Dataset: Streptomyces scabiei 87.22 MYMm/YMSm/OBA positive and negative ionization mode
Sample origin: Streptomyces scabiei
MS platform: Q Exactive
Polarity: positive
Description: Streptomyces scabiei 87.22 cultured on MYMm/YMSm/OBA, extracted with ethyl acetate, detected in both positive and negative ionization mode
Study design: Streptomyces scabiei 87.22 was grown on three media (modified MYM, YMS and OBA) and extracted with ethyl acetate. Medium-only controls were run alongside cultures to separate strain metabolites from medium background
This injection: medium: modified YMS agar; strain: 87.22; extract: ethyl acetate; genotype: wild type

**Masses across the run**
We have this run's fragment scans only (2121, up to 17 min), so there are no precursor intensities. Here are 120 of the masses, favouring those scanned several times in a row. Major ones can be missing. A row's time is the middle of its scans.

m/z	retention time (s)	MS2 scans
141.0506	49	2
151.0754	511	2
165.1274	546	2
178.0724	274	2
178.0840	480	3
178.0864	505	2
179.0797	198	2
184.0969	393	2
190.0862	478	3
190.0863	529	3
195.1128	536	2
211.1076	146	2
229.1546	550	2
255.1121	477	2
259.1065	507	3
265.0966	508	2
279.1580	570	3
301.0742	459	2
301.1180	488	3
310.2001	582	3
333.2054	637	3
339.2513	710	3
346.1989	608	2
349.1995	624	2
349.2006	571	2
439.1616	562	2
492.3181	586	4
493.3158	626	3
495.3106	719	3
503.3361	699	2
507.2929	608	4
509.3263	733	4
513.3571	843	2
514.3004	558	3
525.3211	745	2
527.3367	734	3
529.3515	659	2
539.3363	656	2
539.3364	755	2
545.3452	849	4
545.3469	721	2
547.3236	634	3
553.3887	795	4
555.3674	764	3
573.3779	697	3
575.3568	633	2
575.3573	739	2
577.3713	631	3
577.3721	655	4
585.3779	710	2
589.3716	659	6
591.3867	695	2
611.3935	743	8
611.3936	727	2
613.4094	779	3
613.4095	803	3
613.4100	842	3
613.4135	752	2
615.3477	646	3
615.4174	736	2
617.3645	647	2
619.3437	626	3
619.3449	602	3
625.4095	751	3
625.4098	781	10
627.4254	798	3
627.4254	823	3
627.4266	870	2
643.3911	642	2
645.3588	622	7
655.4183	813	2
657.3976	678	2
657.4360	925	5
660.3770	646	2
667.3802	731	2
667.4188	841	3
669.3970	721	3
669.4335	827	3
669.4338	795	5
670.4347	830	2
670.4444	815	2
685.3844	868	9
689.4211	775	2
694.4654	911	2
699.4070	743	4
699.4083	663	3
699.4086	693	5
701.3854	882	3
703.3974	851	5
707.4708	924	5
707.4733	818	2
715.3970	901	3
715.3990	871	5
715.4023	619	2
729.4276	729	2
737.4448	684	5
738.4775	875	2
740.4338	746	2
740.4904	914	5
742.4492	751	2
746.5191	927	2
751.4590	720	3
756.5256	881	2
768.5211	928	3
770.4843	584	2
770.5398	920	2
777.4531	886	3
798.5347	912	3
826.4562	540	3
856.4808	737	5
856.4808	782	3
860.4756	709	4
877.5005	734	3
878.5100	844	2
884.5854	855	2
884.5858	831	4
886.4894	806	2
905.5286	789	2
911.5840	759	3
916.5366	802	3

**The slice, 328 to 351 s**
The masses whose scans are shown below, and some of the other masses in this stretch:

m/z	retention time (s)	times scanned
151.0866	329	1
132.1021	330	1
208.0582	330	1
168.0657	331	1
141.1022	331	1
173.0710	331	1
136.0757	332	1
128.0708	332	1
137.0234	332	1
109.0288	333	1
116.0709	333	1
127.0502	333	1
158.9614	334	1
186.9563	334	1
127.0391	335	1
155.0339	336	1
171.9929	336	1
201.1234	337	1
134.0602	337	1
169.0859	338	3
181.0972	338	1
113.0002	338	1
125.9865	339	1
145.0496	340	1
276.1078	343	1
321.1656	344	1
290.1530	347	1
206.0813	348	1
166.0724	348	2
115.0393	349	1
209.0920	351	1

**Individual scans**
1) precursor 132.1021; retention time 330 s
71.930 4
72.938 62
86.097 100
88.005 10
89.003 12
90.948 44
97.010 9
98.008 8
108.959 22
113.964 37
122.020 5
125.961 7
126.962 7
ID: Ion C6H14NO2+, likely [M+H]+ of C6H13NO2; structure open. Much of the strong signal is not assigned to this ion.

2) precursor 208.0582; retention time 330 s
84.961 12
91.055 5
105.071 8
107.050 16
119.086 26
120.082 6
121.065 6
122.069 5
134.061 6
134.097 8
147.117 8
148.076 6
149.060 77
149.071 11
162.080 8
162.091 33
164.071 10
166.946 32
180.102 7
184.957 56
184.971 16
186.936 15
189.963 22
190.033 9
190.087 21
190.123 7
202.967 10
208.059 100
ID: The ion is C8H11NNaO4+. Another ion of the same compound would help confirm this. Much of the strong signal is not assigned to this ion.

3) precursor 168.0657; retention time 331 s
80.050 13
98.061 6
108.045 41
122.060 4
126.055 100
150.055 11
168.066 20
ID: The ion is C8H10NO3+.

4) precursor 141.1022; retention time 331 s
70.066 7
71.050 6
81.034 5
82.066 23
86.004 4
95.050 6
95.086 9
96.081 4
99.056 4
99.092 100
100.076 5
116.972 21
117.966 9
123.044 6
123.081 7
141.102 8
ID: Ion C7H13N2O+, likely [M+H]+ of C7H12N2O; structure open.
Ranked candidates for C7H12N2O [M+H]+: N-(4-cyanobutyl)acetamide, CC(=O)NCCCCC#N (0.45) | other (0.55)

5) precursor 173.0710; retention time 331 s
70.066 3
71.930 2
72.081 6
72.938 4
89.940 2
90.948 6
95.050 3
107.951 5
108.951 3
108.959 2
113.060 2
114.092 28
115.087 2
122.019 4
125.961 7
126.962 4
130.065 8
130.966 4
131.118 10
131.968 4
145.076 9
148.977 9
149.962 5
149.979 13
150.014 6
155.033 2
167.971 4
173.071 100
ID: Ion formula probably C10H9N2O+. This spectrum alone may not be enough to confirm it.

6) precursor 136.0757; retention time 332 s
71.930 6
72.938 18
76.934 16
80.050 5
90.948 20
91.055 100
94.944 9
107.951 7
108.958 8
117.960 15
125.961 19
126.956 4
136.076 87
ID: The ion is C8H10NO+.

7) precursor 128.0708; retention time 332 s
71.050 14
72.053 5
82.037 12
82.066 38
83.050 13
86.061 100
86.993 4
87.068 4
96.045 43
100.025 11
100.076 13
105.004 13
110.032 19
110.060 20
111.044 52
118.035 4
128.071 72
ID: The ion is C6H10NO2+.

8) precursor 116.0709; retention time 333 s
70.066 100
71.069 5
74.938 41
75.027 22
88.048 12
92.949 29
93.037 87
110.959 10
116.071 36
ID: Ion C5H10NO2+, likely [M+H]+ of C5H9NO2; structure open. Much of the strong signal is not assigned to this ion.

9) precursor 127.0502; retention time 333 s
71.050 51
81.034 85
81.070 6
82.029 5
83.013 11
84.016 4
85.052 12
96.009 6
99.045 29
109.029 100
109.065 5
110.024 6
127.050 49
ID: The ion is C5H7N2O2+.

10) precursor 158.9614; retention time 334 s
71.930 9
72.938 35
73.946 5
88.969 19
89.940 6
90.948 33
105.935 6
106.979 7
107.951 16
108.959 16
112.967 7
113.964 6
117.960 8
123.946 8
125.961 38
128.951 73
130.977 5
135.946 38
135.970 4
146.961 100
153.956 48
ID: Likely salt cluster ion.

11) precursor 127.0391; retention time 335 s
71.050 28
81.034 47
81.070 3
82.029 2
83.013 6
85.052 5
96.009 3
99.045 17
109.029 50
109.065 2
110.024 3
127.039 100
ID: The ion is C6H7O3+. Possibly formed in the source.

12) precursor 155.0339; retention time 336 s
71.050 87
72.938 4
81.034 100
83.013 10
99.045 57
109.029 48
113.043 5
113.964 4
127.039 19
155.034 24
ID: Tentatively patulin, O=C1C=C2C(=CCOC2O)O1 (C7H6O4, [M+H]+).
Ranked candidates for C7H6O4 [M+H]+: patulin, O=C1C=C2C(=CCOC2O)O1 (0.51) | neopatulin, O=C1C=C2COC(O)C=C2O1 (0.06) | other (0.43)

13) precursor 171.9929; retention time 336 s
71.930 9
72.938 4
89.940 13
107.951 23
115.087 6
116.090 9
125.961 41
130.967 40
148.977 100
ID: Likely inorganic or metal-containing ion.

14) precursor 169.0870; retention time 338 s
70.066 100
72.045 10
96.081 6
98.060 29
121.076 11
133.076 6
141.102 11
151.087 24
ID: Low-mass fragments fit 98.060 C5H8NO+, 96.081 C6H10N+.

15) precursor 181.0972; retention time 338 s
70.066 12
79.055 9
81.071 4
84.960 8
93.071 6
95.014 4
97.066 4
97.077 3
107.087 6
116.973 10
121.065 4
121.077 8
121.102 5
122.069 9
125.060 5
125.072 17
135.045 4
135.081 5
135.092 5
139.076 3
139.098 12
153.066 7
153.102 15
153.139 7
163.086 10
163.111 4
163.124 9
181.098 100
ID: The ion is C9H13N2O2+.

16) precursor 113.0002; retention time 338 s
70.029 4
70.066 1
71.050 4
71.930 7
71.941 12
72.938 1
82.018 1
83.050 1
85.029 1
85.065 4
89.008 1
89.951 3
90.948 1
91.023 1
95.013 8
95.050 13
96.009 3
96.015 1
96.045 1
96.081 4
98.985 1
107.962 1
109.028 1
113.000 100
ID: Ion formula probably CH6O4P+.

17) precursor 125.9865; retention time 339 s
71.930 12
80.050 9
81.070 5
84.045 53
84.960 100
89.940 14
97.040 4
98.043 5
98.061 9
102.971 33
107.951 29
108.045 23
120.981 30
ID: Probably not a sample metabolite as such: calcium adduct ion, CaC3H4NO2+.

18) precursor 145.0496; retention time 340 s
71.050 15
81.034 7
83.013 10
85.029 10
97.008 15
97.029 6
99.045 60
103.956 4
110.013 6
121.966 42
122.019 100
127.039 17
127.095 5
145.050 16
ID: The ion is C6H9O4+. Another ion of the same compound would help confirm this. Much of the strong signal is not assigned to this ion.

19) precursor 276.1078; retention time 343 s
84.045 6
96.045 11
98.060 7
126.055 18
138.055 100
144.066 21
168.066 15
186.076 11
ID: The ion is C11H18NO7+.

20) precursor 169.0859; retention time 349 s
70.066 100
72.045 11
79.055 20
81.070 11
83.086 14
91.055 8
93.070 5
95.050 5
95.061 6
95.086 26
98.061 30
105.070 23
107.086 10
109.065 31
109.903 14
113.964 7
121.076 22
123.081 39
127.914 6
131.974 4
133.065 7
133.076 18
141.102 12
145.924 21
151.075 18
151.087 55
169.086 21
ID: Losses from the precursor: CH2O2 to 123.081, C2H4O2 to 109.065, CH2O2 + H2O to 105.070, C2H2O3 to 95.086. Low-mass fragments fit 123.081 C8H11O+, 109.065 C7H9O+, 105.070 C8H9+, 98.061 C5H8NO+, 95.086 C7H11+.

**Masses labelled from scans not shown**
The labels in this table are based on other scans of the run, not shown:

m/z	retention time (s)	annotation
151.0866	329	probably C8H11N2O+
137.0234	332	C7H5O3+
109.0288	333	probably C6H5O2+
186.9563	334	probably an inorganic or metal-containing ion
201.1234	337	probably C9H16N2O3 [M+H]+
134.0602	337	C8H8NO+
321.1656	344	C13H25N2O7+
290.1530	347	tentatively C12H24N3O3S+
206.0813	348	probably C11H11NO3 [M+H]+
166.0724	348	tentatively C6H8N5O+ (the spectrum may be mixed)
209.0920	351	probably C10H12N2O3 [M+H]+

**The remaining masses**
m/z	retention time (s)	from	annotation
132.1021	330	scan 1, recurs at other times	probably C6H13NO2 [M+H]+ (the spectrum may be mixed) (perhaps background, or a peak's tail)
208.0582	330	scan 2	probably C8H11NNaO4+ (the spectrum may be mixed)
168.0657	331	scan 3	C8H10NO3+
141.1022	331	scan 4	probably C7H12N2O [M+H]+
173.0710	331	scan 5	tentatively C10H9N2O+
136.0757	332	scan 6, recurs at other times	C8H10NO+ (perhaps background, or a peak's tail)
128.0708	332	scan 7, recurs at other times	C6H10NO2+ (perhaps background, or a peak's tail)
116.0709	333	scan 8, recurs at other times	probably C5H9NO2 [M+H]+ (the spectrum may be mixed) (perhaps background, or a peak's tail)
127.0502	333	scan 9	probably C5H7N2O2+
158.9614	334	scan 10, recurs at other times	probably a salt cluster ion (perhaps background, or a peak's tail)
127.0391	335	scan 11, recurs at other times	C6H7O3+ (perhaps background, or a peak's tail)
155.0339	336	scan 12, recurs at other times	tentatively patulin, C7H6O4 [M+H]+ (perhaps background, or a peak's tail)
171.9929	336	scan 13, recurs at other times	probably an inorganic or metal-containing ion (perhaps background, or a peak's tail)
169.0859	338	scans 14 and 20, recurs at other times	not assigned (perhaps background, or a peak's tail)
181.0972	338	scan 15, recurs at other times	C9H13N2O2+ (perhaps background, or a peak's tail)
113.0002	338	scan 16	tentatively CH6O4P+
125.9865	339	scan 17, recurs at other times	probably a calcium adduct ion (perhaps background, or a peak's tail)
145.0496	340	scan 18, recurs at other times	probably C6H9O4+ (the spectrum may be mixed) (perhaps background, or a peak's tail)
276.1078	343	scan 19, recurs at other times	C11H18NO7+ (perhaps background, or a peak's tail)
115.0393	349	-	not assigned